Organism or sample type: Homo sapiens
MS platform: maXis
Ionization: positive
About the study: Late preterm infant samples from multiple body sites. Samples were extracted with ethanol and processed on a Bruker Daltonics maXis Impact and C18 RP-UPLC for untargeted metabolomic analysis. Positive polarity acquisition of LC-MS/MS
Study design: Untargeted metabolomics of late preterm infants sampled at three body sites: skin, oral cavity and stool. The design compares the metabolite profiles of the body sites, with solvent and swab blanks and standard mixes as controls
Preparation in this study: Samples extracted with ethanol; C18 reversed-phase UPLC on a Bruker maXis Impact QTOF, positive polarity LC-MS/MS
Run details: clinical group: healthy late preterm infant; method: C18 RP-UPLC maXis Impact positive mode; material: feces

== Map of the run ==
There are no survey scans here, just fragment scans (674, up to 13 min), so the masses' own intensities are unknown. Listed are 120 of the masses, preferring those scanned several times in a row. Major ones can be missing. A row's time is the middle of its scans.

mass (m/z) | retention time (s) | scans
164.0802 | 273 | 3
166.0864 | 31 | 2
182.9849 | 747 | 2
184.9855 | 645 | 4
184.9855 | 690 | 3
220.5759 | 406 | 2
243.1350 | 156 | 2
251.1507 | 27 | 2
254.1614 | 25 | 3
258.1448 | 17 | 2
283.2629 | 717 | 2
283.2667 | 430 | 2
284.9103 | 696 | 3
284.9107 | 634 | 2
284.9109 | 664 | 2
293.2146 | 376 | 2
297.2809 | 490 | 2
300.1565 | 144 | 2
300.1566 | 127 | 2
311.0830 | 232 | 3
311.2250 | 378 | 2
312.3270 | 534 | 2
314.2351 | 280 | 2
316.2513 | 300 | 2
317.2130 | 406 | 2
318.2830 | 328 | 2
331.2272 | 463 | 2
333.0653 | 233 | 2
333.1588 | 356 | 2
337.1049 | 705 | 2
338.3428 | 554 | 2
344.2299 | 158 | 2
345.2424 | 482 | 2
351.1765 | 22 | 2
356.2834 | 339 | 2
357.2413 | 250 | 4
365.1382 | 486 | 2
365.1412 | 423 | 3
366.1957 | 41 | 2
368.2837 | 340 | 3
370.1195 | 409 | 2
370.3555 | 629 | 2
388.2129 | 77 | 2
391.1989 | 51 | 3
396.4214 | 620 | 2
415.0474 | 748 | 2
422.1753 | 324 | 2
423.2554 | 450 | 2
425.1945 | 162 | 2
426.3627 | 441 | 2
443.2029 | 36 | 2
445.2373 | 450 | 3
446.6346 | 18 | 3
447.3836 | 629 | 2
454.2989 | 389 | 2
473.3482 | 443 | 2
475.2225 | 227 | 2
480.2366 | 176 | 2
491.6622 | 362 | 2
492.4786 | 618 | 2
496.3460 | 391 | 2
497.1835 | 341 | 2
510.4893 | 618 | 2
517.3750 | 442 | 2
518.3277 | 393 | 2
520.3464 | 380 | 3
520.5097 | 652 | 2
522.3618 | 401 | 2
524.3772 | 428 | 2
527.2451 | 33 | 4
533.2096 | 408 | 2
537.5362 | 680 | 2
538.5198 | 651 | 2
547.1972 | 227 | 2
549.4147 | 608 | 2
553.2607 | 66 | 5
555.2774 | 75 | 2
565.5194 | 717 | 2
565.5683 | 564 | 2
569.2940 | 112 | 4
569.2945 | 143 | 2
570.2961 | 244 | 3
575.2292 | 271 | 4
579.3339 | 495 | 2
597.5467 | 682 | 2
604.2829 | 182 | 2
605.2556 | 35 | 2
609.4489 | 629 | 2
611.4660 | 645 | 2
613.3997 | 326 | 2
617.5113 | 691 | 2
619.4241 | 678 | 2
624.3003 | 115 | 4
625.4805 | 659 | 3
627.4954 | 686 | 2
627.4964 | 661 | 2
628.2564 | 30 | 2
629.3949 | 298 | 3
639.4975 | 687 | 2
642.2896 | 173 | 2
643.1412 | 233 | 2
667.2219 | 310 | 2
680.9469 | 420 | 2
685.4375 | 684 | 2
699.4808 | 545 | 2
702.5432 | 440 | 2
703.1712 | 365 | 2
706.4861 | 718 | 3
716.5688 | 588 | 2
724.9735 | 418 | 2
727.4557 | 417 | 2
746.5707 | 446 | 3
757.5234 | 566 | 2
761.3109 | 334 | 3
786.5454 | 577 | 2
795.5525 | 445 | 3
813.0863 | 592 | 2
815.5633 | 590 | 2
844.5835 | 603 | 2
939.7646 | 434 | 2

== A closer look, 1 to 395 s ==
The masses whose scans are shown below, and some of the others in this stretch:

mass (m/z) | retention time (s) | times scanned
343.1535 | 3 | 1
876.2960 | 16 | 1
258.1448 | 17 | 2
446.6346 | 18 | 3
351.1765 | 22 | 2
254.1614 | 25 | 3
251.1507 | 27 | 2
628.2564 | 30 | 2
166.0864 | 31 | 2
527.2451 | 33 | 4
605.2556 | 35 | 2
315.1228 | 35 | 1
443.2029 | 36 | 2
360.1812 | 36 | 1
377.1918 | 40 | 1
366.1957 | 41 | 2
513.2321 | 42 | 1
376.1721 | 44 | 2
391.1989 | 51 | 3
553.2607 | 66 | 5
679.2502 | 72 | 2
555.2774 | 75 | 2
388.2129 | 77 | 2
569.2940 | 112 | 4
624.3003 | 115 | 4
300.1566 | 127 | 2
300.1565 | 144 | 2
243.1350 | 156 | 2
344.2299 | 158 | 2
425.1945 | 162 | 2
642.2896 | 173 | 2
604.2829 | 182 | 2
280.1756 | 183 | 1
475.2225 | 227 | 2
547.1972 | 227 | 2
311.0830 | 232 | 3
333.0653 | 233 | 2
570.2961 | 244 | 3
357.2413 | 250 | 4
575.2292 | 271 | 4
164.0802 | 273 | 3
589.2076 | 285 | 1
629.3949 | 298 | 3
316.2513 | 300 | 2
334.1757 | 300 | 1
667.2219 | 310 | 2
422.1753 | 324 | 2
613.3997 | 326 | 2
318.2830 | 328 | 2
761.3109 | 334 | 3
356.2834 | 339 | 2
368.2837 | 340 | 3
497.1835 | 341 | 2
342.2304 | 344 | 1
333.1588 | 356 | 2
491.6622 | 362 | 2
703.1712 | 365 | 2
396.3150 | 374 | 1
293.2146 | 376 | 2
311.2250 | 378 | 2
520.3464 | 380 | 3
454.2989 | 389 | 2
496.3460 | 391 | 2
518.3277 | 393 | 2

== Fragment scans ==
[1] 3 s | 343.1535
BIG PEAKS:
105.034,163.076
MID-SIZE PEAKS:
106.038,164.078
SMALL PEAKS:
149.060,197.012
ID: Tentatively Di(propylene glycol) dibenzoate, CC(COCC(C)OC(=O)c1ccccc1)OC(=O)c1ccccc1 (C20H22O5, [M+H]+).
Candidates for C20H22O5 [M+H]+, with the chance of each:
- Di(propylene glycol) dibenzoate, CC(COCC(C)OC(=O)c1ccccc1)OC(=O)c1ccccc1 0.61
- 2-(2-benzoyloxypropoxy)propyl benzoate, CC(COC(=O)c1ccccc1)OCC(C)OC(=O)c1ccccc1 0.11
- 3-(3-benzoyloxypropoxy)propyl benzoate, O=C(OCCCOCCCOC(=O)c1ccccc1)c1ccccc1 0.10
- 2-(1-benzoyloxypropan-2-yloxy)propyl benzoate, CC(COC(=O)c1ccccc1)OC(C)COC(=O)c1ccccc1 0.09
- none of these 0.09
Peak formulas, by exact mass:
- 105.034 C7H5O+
- 163.076 C10H11O2+

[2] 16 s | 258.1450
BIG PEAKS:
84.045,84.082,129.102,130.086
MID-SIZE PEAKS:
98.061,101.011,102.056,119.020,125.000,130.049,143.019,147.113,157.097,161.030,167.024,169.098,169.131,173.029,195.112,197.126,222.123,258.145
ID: The ion is C11H20N3O4+.
Peak formulas, by exact mass:
- 84.045 C4H6NO+
- 84.082 C5H10N+
- 98.061 C5H8NO+
- 102.056 C4H8NO2+
- 125.000 C4HN2O3+
- 129.102 C6H13N2O+
- 130.049 C5H8NO3+
- 130.086 C6H12NO2+
- 147.113 C6H15N2O2+
- 157.097 C7H13N2O2+
- 169.098 C8H13N2O2+
- 195.112 C10H15N2O2+
- 222.123 C11H16N3O2+
- 258.145 C11H20N3O4+ precursor

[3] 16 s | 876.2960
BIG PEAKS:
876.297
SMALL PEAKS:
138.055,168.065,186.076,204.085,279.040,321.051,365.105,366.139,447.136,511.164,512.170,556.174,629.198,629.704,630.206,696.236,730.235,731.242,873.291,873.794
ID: [M+Na]+ of C32H55NO25; a weak lead is CC(=O)NC1C(OC2C(O)C(CO)OC(OC3C(CO)OC(O)C(O)C3OC3OC(C)C(O)C(O)C3O)C2O)OC(CO)C(O)C1OC1OC(CO)C(O)C(O)C1O or something close to it.
Candidates for C32H55NO25 [M+Na]+, with the chance of each:
- CC(=O)NC1C(OC2C(O)C(CO)OC(OC3C(CO)OC(O)C(O)C3OC3OC(C)C(O)C(O)C3O)C2O)OC(CO)C(O)C1OC1OC(CO)C(O)C(O)C1O 0.07
- Lacto-N-fucopentaose V, CC(=O)NC1C(OC2C(O)C(CO)OC(OC(C(O)CO)C(OC3OC(C)C(O)C(O)C3O)C(O)C=O)C2O)OC(CO)C(O)C1OC1OC(CO)C(O)C(O)C1O 0.03
- CC(=O)NC1C(OC2C(CO)OC(O)C(O)C2O)OC(CO)C(O)C1OC1OC(CO)C(OC2OC(C)C(O)C(O)C2O)C(OC2OC(CO)C(O)C(O)C2O)C1O 0.03
- none of these 0.87
Peak formulas, by exact mass:
- 556.174 C17H34NO19+
- 630.206 C20H40NO21+
- 696.236 C26H43NNaO19+
- 730.235 C26H45NNaO21+
- 876.297 C32H55NNaO25+ precursor

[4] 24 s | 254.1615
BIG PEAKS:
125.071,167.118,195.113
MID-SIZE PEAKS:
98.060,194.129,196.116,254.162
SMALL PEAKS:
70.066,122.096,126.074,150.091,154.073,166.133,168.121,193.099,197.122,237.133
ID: [M+H]+ of C11H19N5O2; a weak lead is Verpacamide A, NC(N)=NCCCC1NC(=O)C2CCCN2C1=O or something close to it. Class: Carboxylic acids and derivatives.
Peak formulas, by exact mass:
- 98.060 C5H8NO+
- 125.071 C6H9N2O+
- 167.118 C9H15N2O+
- 194.129 C10H16N3O+
- 195.113 C10H15N2O2+
- 254.162 C11H20N5O2+ precursor

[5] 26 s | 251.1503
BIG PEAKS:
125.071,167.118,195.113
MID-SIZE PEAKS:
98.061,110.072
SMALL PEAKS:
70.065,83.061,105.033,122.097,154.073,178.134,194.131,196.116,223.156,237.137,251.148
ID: C12H19N4O2+; most likely C12H18N4O2 as [M+H]+. No structure assigned.
Candidates for C12H18N4O2 [M+H]+, with the chance of each:
- Cyclo(histidyl-leucyl), CC(C)CC1NC(=O)C(Cc2cnc[nH]2)NC1=O 0.37
- none of these 0.63
Peak formulas, by exact mass:
- 98.061 C5H8NO+
- 110.072 C5H8N3+
- 125.071 C6H9N2O+
- 167.118 C9H15N2O+
- 178.134 C10H16N3+
- 195.113 C10H15N2O2+
- 251.148 C12H19N4O2+ precursor

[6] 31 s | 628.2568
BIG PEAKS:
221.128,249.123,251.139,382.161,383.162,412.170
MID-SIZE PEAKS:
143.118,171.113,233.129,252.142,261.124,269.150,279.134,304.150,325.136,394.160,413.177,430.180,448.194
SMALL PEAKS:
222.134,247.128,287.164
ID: Formula candidates: C24H42N3O16+ 0.08.

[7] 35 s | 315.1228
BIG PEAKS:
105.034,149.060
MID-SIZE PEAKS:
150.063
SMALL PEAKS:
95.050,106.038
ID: Tentatively Diethylene glycol dibenzoate, O=C(OCCOCCOC(=O)c1ccccc1)c1ccccc1 (C18H18O5, [M+H]+).
Candidates for C18H18O5 [M+H]+, with the chance of each:
- Diethylene glycol dibenzoate, O=C(OCCOCCOC(=O)c1ccccc1)c1ccccc1 0.56
- none of these 0.44
Peak formulas, by exact mass:
- 105.034 C7H5O+
- 149.060 C9H9O2+

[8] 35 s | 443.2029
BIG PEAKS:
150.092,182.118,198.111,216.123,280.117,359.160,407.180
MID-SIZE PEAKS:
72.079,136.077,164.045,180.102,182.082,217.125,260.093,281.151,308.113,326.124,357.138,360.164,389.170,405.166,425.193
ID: C20H31N2O9+; most likely C20H30N2O9 as [M+H]+. No structure assigned. Class: Carboxylic acids and derivatives.
Candidates for C20H30N2O9 [M+H]+, with the chance of each:
- CC(C)C(NCC1(O)OCC(O)C(O)C1O)C(=O)NC(Cc1ccc(O)cc1)C(=O)O 0.18
- CC(C)C(NCC(=O)C(O)C(O)C(O)CO)C(=O)NC(Cc1ccc(O)cc1)C(=O)O (in silico) 0.10
- none of these 0.72
Peak formulas, by exact mass:
- 72.079 C4H10N+
- 136.077 C8H10NO+
- 150.092 C9H12NO+
- 180.102 C10H14NO2+
- 182.082 C9H12NO3+
- 182.118 C10H16NO2+
- 198.111 C10H16NO3+
- 216.123 C10H18NO4+
- 280.117 C14H18NO5+
- 281.151 C14H21N2O4+
- 308.113 C15H18NO6+
- 326.124 C15H20NO7+
- 359.160 C19H23N2O5+
- 389.170 C20H25N2O6+
- 407.180 C20H27N2O7+
- 425.193 C20H29N2O8+

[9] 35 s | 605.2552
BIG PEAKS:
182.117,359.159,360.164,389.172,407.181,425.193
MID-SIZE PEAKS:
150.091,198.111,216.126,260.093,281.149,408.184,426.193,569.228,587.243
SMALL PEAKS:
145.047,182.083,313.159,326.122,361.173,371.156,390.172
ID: C26H41N2O14+; most likely C26H40N2O14 as [M+H]+. No structure assigned.
Candidates for C26H40N2O14 [M+H]+, with the chance of each:
- CC(C)C(NCC1(O)OCC(O)C(OC2OC(CO)C(O)C(O)C2O)C1O)C(=O)NC(Cc1ccc(O)cc1)C(=O)O (in silico) 0.13
- CC(C)C(NCC(=O)C(O)C(OC1OC(CO)C(O)C(O)C1O)C(O)CO)C(=O)NC(Cc1ccc(O)cc1)C(=O)O (in silico) 0.04
- none of these 0.83
Peak formulas, by exact mass:
- 150.091 C9H12NO+
- 182.083 C9H12NO3+
- 182.117 C10H16NO2+
- 216.126 C10H18NO4+
- 260.093 C14H14NO4+
- 281.149 C14H21N2O4+
- 361.173 C13H29O11+
- 371.156 C14H27O11+
- 425.193 C20H29N2O8+
- 587.243 C26H39N2O13+

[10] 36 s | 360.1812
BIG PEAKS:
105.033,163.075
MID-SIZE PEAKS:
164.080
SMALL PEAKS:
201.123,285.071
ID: Tentatively Di(propylene glycol) dibenzoate, CC(COCC(C)OC(=O)c1ccccc1)OC(=O)c1ccccc1 (C20H22O5, [M+NH4]+). Class: Benzene and substituted derivatives.
Candidates for C20H22O5 [M+NH4]+, with the chance of each:
- Di(propylene glycol) dibenzoate, CC(COCC(C)OC(=O)c1ccccc1)OC(=O)c1ccccc1 0.63
- 2-(2-benzoyloxypropoxy)propyl benzoate, CC(COC(=O)c1ccccc1)OCC(C)OC(=O)c1ccccc1 0.14
- 2-(1-benzoyloxypropan-2-yloxy)propyl benzoate, CC(COC(=O)c1ccccc1)OC(C)COC(=O)c1ccccc1 0.06
- 3-(3-benzoyloxypropoxy)propyl benzoate, O=C(OCCCOCCCOC(=O)c1ccccc1)c1ccccc1 0.04
- none of these 0.13
Peak formulas, by exact mass:
- 105.033 C7H5O+
- 163.075 C10H11O2+

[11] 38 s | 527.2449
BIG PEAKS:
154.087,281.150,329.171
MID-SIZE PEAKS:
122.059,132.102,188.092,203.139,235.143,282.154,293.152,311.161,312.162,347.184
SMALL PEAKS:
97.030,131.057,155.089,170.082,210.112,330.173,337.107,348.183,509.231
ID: C21H39N2O13+; most likely C21H38N2O13 as [M+H]+. No structure assigned.
Peak formulas, by exact mass:
- 122.059 C7H8NO+
- 132.102 C6H14NO2+
- 154.087 C8H12NO2+
- 188.092 C8H14NO4+
- 203.139 C9H19N2O3+
- 210.112 C11H16NO3+
- 235.143 C13H19N2O2+
- 281.150 C14H21N2O4+
- 329.171 C15H25N2O6+
- 347.184 C15H27N2O7+

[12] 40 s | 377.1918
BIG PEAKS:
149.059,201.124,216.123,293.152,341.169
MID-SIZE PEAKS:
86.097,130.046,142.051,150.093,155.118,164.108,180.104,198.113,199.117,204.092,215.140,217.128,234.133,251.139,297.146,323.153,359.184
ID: C16H29N2O8+; most likely C16H28N2O8 as [M+H]+. No structure assigned. This scan alone may not settle the call.
Peak formulas, by exact mass:
- 86.097 C5H12N+
- 142.051 C6H8NO3+
- 149.059 C9H9O2+
- 150.093 C9H12NO+
- 155.118 C8H15N2O+
- 164.108 C10H14NO+
- 180.104 C10H14NO2+
- 198.113 C10H16NO3+
- 201.124 C9H17N2O3+
- 215.140 C10H19N2O3+
- 216.123 C10H18NO4+
- 234.133 C10H20NO5+
- 251.139 C13H19N2O3+
- 293.152 C15H21N2O4+
- 297.146 C14H21N2O5+
- 341.169 C16H25N2O6+
- 359.184 C16H27N2O7+

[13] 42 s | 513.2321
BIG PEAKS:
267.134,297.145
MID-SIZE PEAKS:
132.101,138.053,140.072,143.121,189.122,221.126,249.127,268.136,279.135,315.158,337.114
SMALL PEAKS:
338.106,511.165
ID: C20H37N2O13+; most likely C20H36N2O13 as [M+H]+. No structure assigned.
Peak formulas, by exact mass:
- 132.101 C6H14NO2+
- 140.072 C7H10NO2+
- 267.134 C13H19N2O4+
- 279.135 C14H19N2O4+
- 337.114 C13H21O10+

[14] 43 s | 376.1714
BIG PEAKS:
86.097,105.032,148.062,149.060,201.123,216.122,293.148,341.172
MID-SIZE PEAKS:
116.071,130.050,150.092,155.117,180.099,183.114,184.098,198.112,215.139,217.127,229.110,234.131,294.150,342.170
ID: C15H26N3O8+; most likely C15H25N3O8 as [M+H]+. No structure assigned. This scan alone may not settle the call.
Peak formulas, by exact mass:
- 86.097 C5H12N+
- 116.071 C5H10NO2+
- 130.050 C5H8NO3+
- 148.062 C5H10NO4+
- 149.060 C9H9O2+
- 150.092 C9H12NO+
- 155.117 C8H15N2O+
- 180.099 C5H14N3O4+
- 183.114 C9H15N2O2+
- 184.098 C9H14NO3+
- 198.112 C10H16NO3+
- 201.123 C9H17N2O3+
- 215.139 C10H19N2O3+
- 216.122 C10H18NO4+

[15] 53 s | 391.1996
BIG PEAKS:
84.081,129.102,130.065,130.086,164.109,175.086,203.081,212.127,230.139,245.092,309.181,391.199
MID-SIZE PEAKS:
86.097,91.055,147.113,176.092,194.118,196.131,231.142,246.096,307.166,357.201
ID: C19H27N4O5+; most likely C19H26N4O5 as [M+H]+. No structure assigned.
Candidates for C19H26N4O5 [M+H]+, with the chance of each:
- NCCCCC(NC(=O)CC1NC(=O)C(Cc2ccccc2)NC1=O)C(=O)O (in silico) 0.15
- none of these 0.85
Peak formulas, by exact mass:
- 84.081 C5H10N+
- 86.097 C5H12N+
- 91.055 C7H7+
- 129.102 C6H13N2O+
- 130.065 C9H8N+
- 130.086 C6H12NO2+
- 147.113 C6H15N2O2+
- 164.109 C10H14NO+
- 175.086 C10H11N2O+
- 194.118 C11H16NO2+
- 196.131 C6H18N3O4+
- 203.081 C11H11N2O2+
- 230.139 C11H20NO4+
- 245.092 C13H13N2O3+
- 307.166 C16H23N2O4+
- 309.181 C16H25N2O4+
- 391.199 C19H27N4O5+ precursor

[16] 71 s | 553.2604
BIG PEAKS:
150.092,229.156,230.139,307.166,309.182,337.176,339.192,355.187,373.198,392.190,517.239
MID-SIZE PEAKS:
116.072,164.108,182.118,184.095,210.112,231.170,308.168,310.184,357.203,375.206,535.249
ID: Tentative composition C23H41N2O13+.
Peak formulas, by exact mass:
- 116.072 C5H10NO2+
- 150.092 C9H12NO+
- 164.108 C10H14NO+
- 182.118 C10H16NO2+
- 210.112 C11H16NO3+
- 229.156 C11H21N2O3+
- 230.139 C11H20NO4+
- 231.170 C11H23N2O3+
- 309.182 C16H25N2O4+
- 339.192 C17H27N2O5+
- 355.187 C17H27N2O6+
- 357.203 C17H29N2O6+
- 373.198 C17H29N2O7+
- 392.190 C17H30NO9+
- 517.239 C23H37N2O11+
- 535.249 C23H39N2O12+

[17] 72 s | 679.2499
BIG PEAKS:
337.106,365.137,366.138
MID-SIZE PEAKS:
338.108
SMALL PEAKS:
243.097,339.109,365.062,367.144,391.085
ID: Formula candidates: C29H43O18+ 0.19.

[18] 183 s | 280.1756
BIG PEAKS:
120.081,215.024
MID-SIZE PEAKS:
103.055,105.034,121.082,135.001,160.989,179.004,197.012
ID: Formula candidates: C12H26NO6+ 0.15.

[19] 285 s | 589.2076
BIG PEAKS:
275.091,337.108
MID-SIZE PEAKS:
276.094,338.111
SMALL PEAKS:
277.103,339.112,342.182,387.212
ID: Formula candidates: C31H34NaO10+ 0.13.

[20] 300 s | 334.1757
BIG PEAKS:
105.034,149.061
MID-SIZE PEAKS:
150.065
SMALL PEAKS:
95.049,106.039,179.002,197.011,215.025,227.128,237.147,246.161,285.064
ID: Formula candidates: C17H24N3O4+ 0.24.

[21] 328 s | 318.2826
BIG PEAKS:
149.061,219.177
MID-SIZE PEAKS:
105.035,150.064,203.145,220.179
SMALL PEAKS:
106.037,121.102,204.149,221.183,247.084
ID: The ion is C21H36NO+.
Peak formulas, by exact mass:
- 105.035 C7H5O+
- 203.145 C14H19O+
- 219.177 C15H23O+

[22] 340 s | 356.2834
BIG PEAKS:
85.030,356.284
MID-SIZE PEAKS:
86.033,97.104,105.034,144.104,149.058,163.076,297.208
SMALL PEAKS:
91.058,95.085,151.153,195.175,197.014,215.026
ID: C20H38NO4+; most likely C20H37NO4 as [M+H]+. No structure assigned.
Peak formulas, by exact mass:
- 85.030 C4H5O2+
- 105.034 C7H5O+
- 144.104 C7H14NO2+
- 163.076 C10H11O2+
- 195.175 C13H23O+
- 297.208 C17H29O4+
- 356.284 C20H38NO4+ precursor

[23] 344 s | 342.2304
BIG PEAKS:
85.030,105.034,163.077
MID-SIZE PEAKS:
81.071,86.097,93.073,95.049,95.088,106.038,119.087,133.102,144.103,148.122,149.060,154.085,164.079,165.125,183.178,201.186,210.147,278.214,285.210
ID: CAR 11:2;O, C18H31NO5, [M+H]+; acylcarnitine by its class-specific fragments.
Peak formulas, by exact mass:
- 81.071 C6H9+
- 85.030 C4H5O2+
- 86.097 C5H12N+
- 95.049 C6H7O+
- 105.034 C7H5O+
- 119.087 C9H11+
- 133.102 C10H13+
- 144.103 C7H14NO2+
- 149.060 C9H9O2+
- 154.085 C8H12NO2+
- 163.077 C10H11O2+
- 201.186 C12H25O2+
- 278.214 C17H28NO2+
- 285.210 C16H29O4+

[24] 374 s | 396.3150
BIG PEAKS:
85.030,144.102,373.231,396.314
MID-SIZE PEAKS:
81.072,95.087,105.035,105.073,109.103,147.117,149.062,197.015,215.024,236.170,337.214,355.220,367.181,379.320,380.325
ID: The ion is C23H42NO4+. Class: Fatty Acyls.
Peak formulas, by exact mass:
- 81.072 C6H9+
- 85.030 C4H5O2+
- 95.087 C7H11+
- 105.035 C7H5O+
- 109.103 C8H13+
- 144.102 C7H14NO2+
- 147.117 C11H15+
- 396.314 C23H42NO4+ precursor

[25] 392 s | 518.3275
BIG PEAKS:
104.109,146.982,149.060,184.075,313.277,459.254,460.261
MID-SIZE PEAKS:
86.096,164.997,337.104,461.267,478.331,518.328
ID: The ion is C24H50NNaO7P+.
Peak formulas, by exact mass:
- 86.096 C5H12N+
- 104.109 C5H14NO+
- 146.982 C2H5NaO4P+
- 149.060 C9H9O2+
- 313.277 C19H37O3+
- 459.254 C21H41NaO7P+
- 518.328 C24H50NNaO7P+ precursor

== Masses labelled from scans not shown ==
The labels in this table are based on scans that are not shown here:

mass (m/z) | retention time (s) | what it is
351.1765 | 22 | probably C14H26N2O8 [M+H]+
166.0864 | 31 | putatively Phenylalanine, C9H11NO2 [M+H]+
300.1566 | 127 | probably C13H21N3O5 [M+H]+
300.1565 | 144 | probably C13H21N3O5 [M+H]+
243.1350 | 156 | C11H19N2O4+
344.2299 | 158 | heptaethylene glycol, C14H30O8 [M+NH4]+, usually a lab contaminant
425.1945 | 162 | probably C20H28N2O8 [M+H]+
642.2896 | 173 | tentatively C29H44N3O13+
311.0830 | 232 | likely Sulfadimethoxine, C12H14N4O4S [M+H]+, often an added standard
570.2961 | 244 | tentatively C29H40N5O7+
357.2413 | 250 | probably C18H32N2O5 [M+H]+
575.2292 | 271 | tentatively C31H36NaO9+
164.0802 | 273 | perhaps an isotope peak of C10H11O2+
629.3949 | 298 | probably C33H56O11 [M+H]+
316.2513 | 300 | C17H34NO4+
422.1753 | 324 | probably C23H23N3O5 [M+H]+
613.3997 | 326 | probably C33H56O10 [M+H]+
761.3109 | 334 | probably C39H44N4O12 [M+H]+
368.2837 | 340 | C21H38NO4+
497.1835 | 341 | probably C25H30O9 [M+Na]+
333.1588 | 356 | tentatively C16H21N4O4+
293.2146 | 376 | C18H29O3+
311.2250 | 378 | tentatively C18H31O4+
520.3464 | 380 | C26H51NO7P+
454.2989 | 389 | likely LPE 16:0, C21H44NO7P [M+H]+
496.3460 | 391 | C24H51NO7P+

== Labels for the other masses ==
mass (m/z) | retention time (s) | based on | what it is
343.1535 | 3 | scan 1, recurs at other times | tentatively Di(propylene glycol) dibenzoate, C20H22O5 [M+H]+, usually a lab contaminant (perhaps background, or a peak's tail)
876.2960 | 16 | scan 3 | tentatively CC(=O)NC1C(OC2C(O)C(CO)OC(OC3C(CO)OC(O)C(O)C3OC3OC(C)C(O)C(O)C3O)C2O)OC(CO)C(O)C1OC1OC(CO)C(O)C(O)C1O or an isomer, C32H55NO25 [M+Na]+
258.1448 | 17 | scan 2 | C11H20N3O4+
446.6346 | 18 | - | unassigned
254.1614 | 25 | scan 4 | tentatively Verpacamide A or an isomer, C11H19N5O2 [M+H]+
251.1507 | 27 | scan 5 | probably C12H18N4O2 [M+H]+
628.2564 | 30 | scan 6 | unassigned
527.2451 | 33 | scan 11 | probably C21H38N2O13 [M+H]+
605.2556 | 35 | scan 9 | probably C26H40N2O14 [M+H]+
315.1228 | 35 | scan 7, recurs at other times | tentatively Diethylene glycol dibenzoate, C18H18O5 [M+H]+, usually a lab contaminant (perhaps background, or a peak's tail)
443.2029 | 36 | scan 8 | probably C20H30N2O9 [M+H]+
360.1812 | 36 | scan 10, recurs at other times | tentatively Di(propylene glycol) dibenzoate, C20H22O5 [M+NH4]+, usually a lab contaminant (perhaps background, or a peak's tail)
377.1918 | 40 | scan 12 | probably C16H28N2O8 [M+H]+
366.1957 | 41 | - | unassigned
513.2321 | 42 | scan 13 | probably C20H36N2O13 [M+H]+
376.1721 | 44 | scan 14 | probably C15H25N3O8 [M+H]+
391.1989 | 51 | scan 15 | probably C19H26N4O5 [M+H]+
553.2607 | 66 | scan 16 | tentatively C23H41N2O13+
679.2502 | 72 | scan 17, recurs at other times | unassigned (perhaps background, or a peak's tail)
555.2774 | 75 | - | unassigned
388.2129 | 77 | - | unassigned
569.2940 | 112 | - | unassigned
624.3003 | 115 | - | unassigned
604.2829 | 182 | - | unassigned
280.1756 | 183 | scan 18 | unassigned
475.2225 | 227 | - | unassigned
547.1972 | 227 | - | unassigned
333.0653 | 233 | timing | probably [M+Na]+ of the molecule that gives 311.0830 (likely Sulfadimethoxine), often an added standard
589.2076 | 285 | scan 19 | unassigned
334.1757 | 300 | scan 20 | unassigned
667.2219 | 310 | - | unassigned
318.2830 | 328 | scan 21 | C21H36NO+
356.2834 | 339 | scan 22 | probably C20H37NO4 [M+H]+
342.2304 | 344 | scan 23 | CAR 11:2;O, C18H31NO5 [M+H]+
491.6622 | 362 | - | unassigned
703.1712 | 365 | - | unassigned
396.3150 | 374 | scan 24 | C23H42NO4+
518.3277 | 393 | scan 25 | C24H50NNaO7P+

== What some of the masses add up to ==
- At 232 s, 2 masses probably come from one molecule, likely Sulfadimethoxine (C12H14N4O4S), often an added standard: 311.0830 [M+H]+ and 333.0653 [M+Na]+.